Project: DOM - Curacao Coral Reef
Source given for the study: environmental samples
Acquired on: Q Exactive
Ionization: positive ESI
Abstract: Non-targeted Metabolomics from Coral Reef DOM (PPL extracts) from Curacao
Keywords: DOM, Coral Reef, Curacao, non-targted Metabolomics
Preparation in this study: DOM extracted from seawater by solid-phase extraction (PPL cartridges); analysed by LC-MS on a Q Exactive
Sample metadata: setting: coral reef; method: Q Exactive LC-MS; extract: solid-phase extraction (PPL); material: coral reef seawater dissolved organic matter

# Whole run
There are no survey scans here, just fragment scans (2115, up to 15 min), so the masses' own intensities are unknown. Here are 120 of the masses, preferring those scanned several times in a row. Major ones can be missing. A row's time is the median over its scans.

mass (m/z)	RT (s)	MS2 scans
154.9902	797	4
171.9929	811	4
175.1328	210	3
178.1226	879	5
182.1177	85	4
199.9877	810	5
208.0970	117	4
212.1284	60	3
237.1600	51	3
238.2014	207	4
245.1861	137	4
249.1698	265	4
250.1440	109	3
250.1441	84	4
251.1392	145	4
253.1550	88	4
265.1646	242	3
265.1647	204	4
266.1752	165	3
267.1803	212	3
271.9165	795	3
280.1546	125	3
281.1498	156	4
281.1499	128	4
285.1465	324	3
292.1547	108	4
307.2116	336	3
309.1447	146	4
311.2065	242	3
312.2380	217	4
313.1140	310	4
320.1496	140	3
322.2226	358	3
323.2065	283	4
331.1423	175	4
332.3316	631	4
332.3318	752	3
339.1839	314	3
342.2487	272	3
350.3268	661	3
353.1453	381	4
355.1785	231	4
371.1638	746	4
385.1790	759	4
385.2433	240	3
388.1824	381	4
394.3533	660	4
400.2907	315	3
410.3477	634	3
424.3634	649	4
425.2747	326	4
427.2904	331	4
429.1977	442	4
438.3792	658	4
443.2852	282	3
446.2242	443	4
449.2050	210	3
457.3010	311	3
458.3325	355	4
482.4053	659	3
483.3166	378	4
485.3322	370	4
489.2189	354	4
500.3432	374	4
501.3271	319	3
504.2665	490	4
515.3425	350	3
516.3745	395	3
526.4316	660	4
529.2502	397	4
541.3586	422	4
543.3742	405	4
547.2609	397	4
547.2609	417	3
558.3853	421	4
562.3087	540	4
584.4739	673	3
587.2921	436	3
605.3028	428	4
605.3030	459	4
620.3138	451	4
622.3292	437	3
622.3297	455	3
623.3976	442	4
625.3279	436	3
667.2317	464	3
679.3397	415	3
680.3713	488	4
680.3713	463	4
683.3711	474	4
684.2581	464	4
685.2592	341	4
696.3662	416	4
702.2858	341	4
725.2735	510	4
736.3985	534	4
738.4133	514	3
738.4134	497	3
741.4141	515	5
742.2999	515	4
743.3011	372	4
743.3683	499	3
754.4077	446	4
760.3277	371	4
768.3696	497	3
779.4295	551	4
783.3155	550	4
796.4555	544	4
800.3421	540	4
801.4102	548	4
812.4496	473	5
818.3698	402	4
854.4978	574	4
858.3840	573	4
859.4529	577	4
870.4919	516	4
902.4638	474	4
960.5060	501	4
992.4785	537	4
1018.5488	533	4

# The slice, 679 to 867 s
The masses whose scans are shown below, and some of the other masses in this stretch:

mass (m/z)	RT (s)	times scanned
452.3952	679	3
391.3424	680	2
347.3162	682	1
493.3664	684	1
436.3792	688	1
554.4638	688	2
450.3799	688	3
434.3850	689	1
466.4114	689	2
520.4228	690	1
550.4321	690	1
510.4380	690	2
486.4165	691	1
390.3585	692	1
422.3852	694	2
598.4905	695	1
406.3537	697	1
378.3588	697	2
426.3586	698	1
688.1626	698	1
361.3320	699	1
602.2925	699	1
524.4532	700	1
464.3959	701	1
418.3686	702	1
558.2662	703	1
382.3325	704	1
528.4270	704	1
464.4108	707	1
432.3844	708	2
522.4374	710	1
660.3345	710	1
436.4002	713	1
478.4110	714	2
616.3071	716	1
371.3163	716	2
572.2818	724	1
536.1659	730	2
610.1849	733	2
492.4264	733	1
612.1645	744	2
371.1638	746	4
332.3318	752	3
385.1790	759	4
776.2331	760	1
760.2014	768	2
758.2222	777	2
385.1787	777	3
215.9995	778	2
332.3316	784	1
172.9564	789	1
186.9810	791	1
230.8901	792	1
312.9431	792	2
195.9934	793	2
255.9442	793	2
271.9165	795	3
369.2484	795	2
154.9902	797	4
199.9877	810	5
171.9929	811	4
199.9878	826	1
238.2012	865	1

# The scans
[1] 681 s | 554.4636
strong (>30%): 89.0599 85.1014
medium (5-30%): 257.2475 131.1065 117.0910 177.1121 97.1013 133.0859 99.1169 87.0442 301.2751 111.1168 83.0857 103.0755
Ion C29H64NO8+, likely [M+NH4]+ of C29H60O8; structure open.
Peak assignments: 83.0857 C6H11+; 85.1014 C6H13+; 87.0442 C4H7O2+; 97.1013 C7H13+; 99.1169 C7H15+; 103.0755 C5H11O2+; 111.1168 C8H15+; 117.0910 C6H13O2+; 131.1065 C7H15O2+; 257.2475 C16H33O2+; 301.2751 C18H37O3+

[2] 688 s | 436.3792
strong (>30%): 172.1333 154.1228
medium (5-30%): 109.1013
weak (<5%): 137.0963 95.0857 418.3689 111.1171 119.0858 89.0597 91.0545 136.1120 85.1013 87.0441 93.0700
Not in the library, but it fragments like FA 18:1 amide of gamma-aminobutyric acid offset by +68.0626 = +C5H8. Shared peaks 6, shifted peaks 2. Ion C27H50NO3+, neutral C27H49NO3. The link is tentative.
Peak assignments: 87.0441 C4H7O2+; 91.0545 C7H7+; 93.0700 C7H9+; 95.0857 C7H11+; 109.1013 C8H13+; 111.1171 C8H15+; 154.1228 C9H16NO+; 172.1333 C9H18NO2+

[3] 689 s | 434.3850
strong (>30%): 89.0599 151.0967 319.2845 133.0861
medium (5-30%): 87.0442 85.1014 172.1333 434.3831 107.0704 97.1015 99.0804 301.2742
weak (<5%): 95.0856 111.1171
Ion C24H52NO5+, likely [M+NH4]+ of C24H48O5; structure open.
Peak assignments: 85.1014 C6H13+; 87.0442 C4H7O2+; 97.1015 C7H13+; 99.0804 C6H11O+; 107.0704 C4H11O3+; 151.0967 C6H15O4+; 172.1333 C9H18NO2+; 301.2742 C18H37O3+ loss of C6H15NO2; 319.2845 C18H39O4+ loss of C6H13NO; 434.3831 C24H52NO5+ (precursor)

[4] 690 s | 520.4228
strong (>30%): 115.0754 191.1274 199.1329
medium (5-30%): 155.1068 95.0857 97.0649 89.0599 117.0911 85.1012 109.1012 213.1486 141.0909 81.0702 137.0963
Ion C28H58NO7+, likely [M+NH4]+ of C28H54O7; structure open.
Peak assignments: 81.0702 C6H9+; 85.1012 C6H13+; 95.0857 C7H11+; 97.0649 C6H9O+; 109.1012 C8H13+; 115.0754 C6H11O2+; 117.0911 C6H13O2+; 137.0963 C9H13O+; 141.0909 C8H13O2+; 155.1068 C9H15O2+; 191.1274 C9H19O4+; 199.1329 C11H19O3+; 213.1486 C12H21O3+

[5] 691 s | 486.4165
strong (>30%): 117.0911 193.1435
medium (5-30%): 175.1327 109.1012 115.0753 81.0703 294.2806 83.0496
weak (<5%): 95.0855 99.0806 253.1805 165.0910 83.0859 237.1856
Precursor ion composition C28H56NO5+; no structure assigned.
Peak assignments: 81.0703 C6H9+; 83.0496 C5H7O+; 95.0855 C7H11+; 99.0806 C6H11O+; 109.1012 C8H13+; 115.0753 C6H11O2+; 117.0911 C6H13O2+; 175.1327 C9H19O3+; 193.1435 C9H21O4+; 294.2806 C19H36NO+ loss of C9H20O4

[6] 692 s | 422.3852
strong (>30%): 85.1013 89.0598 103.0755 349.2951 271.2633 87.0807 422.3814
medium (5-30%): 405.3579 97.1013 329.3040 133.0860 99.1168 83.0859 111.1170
Ion C23H52NO5+, likely [M+NH4]+ of C23H48O5; structure open.
Peak assignments: 83.0859 C6H11+; 85.1013 C6H13+; 87.0807 C5H11O+; 97.1013 C7H13+; 99.1168 C7H15+; 103.0755 C5H11O2+; 111.1170 C8H15+; 329.3040 C20H41O3+; 349.2951 C19H41O5+ loss of C4H11N; 405.3579 C23H49O5+ loss of NH3; 422.3814 C23H52NO5+ (precursor)
Ranked candidates for C23H48O5 [M+NH4]+: CCCCCCCCCCCCOCCOCC(C)OCC(C)OCC(C)O (in silico): 0.17; something else: 0.83

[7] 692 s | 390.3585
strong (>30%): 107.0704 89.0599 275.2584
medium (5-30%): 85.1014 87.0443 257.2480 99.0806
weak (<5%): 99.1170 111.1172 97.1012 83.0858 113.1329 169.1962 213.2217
Best ion formula, uncertain: C22H48NO4+.
Peak assignments: 85.1014 C6H13+; 87.0443 C4H7O2+; 99.0806 C6H11O+; 107.0704 C4H11O3+; 257.2480 C16H33O2+ loss of C6H15NO2; 275.2584 C16H35O3+ loss of C6H13NO

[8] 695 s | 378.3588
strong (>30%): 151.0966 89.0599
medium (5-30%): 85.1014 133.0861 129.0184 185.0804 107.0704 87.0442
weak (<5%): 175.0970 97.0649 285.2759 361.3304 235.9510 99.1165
Tentatively 2-[2-(2-pentadecoxyethoxy)ethoxy]ethanol, CCCCCCCCCCCCCCCOCCOCCOCCO or a related isomer (C21H44O4, [M+NH4]+).
Peak assignments: 85.1014 C6H13+; 87.0442 C4H7O2+; 107.0704 C4H11O3+; 151.0966 C6H15O4+

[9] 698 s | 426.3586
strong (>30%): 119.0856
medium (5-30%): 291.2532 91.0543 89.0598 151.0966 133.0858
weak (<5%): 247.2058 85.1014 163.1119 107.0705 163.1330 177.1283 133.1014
Composition C25H48NO4+; not identified further.
Peak assignments: 91.0543 C7H7+; 119.0856 C9H11+; 151.0966 C6H15O4+; 291.2532 C16H35O4+ loss of C9H13N

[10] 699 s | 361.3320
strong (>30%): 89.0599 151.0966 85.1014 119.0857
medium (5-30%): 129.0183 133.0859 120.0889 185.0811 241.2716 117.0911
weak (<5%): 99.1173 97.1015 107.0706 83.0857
Elutes with scan 8, and the two masses fit one molecule, C21H44O4, as [M+NH4]+ there and [M+H]+ here. The ion is then C21H45O4+.
Peak assignments: 85.1014 C6H13+; 97.1015 C7H13+; 99.1173 C7H15+; 117.0911 C6H13O2+; 119.0857 C9H11+; 151.0966 C6H15O4+

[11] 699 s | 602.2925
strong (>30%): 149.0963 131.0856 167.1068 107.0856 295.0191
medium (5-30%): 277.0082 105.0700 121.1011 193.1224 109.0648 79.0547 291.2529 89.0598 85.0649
Low-mass fragments fit 149.0963 C10H13O+, 131.0856 C10H11+, 121.1011 C9H13+, 109.0648 C7H9O+, 107.0856 C8H11+, 105.0700 C8H9+, 89.0598 C4H9O2+, 85.0649 C5H9O+, 79.0547 C6H7+. Ranked ion formulas (unconfirmed): C25H49NO13P+ 0.08.

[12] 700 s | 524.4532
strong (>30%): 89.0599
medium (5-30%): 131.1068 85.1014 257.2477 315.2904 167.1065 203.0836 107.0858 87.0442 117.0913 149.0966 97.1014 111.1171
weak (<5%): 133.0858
Ion C28H62NO7+, likely [M+NH4]+ of C28H58O7; structure open.
Peak assignments: 85.1014 C6H13+; 87.0442 C4H7O2+; 97.1014 C7H13+; 107.0858 C8H11+; 111.1171 C8H15+; 117.0913 C6H13O2+; 131.1068 C7H15O2+; 149.0966 C10H13O+; 167.1065 C10H15O2+; 257.2477 C16H33O2+

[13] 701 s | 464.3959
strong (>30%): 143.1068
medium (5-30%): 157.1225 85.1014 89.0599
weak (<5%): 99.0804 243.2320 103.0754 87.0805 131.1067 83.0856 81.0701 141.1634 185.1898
Ion C25H54NO6+, likely [M+NH4]+ of C25H50O6; structure open. Class: Fatty Acyls.
Peak assignments: 85.1014 C6H13+; 143.1068 C8H15O2+; 157.1225 C9H17O2+

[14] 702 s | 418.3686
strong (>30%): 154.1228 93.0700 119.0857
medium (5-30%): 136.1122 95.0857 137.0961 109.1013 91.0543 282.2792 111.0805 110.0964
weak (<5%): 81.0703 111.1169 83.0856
Best ion formula, uncertain: C27H48NO2+.
Peak assignments: 81.0703 C6H9+; 83.0856 C6H11+; 91.0543 C7H7+; 93.0700 C7H9+; 95.0857 C7H11+; 109.1013 C8H13+; 110.0964 C7H12N+; 111.0805 C7H11O+; 111.1169 C8H15+; 119.0857 C9H11+; 136.1122 C9H14N+; 137.0961 C9H13O+; 154.1228 C9H16NO+; 282.2792 C18H36NO+ loss of C9H12O

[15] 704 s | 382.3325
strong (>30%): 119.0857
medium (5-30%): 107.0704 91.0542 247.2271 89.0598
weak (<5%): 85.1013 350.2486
Best ion formula, uncertain: C23H44NO3+.
Peak assignments: 91.0542 C7H7+; 107.0704 C4H11O3+; 119.0857 C9H11+; 247.2271 C14H31O3+ loss of C9H13N

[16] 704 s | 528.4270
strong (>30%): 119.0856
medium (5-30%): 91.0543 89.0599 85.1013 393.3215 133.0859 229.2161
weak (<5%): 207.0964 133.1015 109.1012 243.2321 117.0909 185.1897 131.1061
Best ion formula, uncertain: C30H58NO6+.
Peak assignments: 85.1013 C6H13+; 91.0543 C7H7+; 109.1012 C8H13+; 117.0909 C6H13O2+; 119.0856 C9H11+; 133.1015 C10H13+; 229.2161 C14H29O2+; 243.2321 C15H31O2+; 393.3215 C21H45O6+ loss of C9H13N

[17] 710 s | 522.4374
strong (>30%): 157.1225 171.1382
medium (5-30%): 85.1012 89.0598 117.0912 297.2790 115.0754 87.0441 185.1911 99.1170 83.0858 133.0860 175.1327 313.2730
Ion C28H60NO7+, likely [M+NH4]+ of C28H56O7; structure open. A better scan would help confirm this.
Peak assignments: 83.0858 C6H11+; 85.1012 C6H13+; 87.0441 C4H7O2+; 99.1170 C7H15+; 115.0754 C6H11O2+; 117.0912 C6H13O2+; 157.1225 C9H17O2+; 171.1382 C10H19O2+; 175.1327 C9H19O3+

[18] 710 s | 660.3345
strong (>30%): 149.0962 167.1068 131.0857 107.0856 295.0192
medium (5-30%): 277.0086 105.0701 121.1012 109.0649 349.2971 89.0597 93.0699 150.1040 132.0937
Low-mass fragments fit 149.0962 C10H13O+, 131.0857 C10H11+, 121.1012 C9H13+, 109.0649 C7H9O+, 107.0856 C8H11+, 105.0701 C8H9+, 93.0699 C7H9+, 89.0597 C4H9O2+.

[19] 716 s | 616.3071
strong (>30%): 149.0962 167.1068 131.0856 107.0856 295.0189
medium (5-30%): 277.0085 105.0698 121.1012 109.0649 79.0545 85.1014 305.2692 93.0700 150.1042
Low-mass fragments fit 149.0962 C10H13O+, 131.0856 C10H11+, 121.1012 C9H13+, 109.0649 C7H9O+, 107.0856 C8H11+, 105.0698 C8H9+, 93.0700 C7H9+, 85.1014 C6H13+, 79.0545 C6H7+.

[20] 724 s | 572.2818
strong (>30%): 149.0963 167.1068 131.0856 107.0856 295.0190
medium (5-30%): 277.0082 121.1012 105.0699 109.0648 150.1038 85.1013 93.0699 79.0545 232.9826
Low-mass fragments fit 149.0963 C10H13O+, 131.0856 C10H11+, 121.1012 C9H13+, 109.0648 C7H9O+, 107.0856 C8H11+, 105.0699 C8H9+, 93.0699 C7H9+, 85.1013 C6H13+, 79.0545 C6H7+.

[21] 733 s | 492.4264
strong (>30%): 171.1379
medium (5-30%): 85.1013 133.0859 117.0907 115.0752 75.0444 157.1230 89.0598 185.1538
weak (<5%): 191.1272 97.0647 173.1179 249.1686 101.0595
Best ion formula, uncertain: C27H58NO6+. Another ion of the same compound would help confirm this.
Peak assignments: 75.0444 C3H7O2+; 85.1013 C6H13+; 115.0752 C6H11O2+; 117.0907 C6H13O2+; 157.1230 C9H17O2+; 171.1379 C10H19O2+; 185.1538 C11H21O2+

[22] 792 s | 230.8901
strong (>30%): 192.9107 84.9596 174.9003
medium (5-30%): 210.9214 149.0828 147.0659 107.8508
Likely inorganic or metal-containing ion.

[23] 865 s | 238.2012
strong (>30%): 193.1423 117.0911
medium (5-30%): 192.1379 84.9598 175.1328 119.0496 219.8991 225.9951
Mass differences fit C2H7N to 193.1423.

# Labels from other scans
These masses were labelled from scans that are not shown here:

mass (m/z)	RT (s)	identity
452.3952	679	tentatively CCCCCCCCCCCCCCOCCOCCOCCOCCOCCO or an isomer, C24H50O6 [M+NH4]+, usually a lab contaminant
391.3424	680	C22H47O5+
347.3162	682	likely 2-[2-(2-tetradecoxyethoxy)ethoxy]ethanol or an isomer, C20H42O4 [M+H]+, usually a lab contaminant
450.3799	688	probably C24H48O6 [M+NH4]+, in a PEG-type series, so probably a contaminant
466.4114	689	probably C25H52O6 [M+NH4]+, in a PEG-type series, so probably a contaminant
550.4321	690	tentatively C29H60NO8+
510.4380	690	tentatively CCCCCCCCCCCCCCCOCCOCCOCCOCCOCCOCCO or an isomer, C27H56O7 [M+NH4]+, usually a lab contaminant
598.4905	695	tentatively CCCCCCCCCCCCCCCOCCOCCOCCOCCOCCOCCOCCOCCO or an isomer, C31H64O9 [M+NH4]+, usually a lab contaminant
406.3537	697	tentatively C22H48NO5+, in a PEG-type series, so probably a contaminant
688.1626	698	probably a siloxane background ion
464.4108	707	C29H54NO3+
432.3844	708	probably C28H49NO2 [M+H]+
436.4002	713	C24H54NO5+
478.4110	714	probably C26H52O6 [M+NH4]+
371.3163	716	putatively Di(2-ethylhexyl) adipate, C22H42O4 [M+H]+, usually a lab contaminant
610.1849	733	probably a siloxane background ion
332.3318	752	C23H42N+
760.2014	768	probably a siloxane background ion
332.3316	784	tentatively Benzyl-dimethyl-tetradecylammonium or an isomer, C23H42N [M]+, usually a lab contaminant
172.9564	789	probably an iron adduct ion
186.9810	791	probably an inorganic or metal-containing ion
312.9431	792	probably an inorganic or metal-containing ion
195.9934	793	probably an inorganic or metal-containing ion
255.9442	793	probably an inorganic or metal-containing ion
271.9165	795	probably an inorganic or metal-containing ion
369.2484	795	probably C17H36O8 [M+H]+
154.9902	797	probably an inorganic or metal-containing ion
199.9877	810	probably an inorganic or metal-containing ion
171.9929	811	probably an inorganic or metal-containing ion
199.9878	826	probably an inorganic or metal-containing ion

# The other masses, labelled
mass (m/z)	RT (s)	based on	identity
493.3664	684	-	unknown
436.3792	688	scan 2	C27H50NO3+
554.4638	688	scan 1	probably C29H60O8 [M+NH4]+, in a PEG-type series, so probably a contaminant
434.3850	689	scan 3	probably C24H48O5 [M+NH4]+
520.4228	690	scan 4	probably C28H54O7 [M+NH4]+
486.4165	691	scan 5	C28H56NO5+
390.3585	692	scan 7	tentatively C22H48NO4+
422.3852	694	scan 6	probably C23H48O5 [M+NH4]+, in a PEG-type series, so probably a contaminant
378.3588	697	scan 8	tentatively 2-[2-(2-pentadecoxyethoxy)ethoxy]ethanol or an isomer, C21H44O4 [M+NH4]+, usually a lab contaminant
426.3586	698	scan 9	C25H48NO4+
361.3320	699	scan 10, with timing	probably [M+H]+ of the molecule that gives 378.3588 (tentatively 2-[2-(2-pentadecoxyethoxy)ethoxy]ethanol or an isomer), usually a lab contaminant
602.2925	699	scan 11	unknown
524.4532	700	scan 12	probably C28H58O7 [M+NH4]+
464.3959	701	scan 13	probably C25H50O6 [M+NH4]+
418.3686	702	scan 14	tentatively C27H48NO2+
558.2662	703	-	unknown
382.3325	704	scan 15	tentatively C23H44NO3+
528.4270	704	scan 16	tentatively C30H58NO6+
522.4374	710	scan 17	probably C28H56O7 [M+NH4]+
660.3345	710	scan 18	unknown
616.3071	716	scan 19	unknown
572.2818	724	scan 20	unknown
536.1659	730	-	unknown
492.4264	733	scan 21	tentatively C27H58NO6+
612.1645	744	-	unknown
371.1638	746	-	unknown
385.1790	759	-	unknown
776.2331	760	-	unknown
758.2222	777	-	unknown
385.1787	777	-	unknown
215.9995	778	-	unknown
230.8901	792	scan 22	probably an inorganic or metal-containing ion
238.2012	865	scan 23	unknown

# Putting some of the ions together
- At 697 s, 2 masses probably come from one molecule, tentatively 2-[2-(2-pentadecoxyethoxy)ethoxy]ethanol or an isomer (C21H44O4), usually a lab contaminant: 378.3588 [M+NH4]+ and 361.3320 [M+H]+.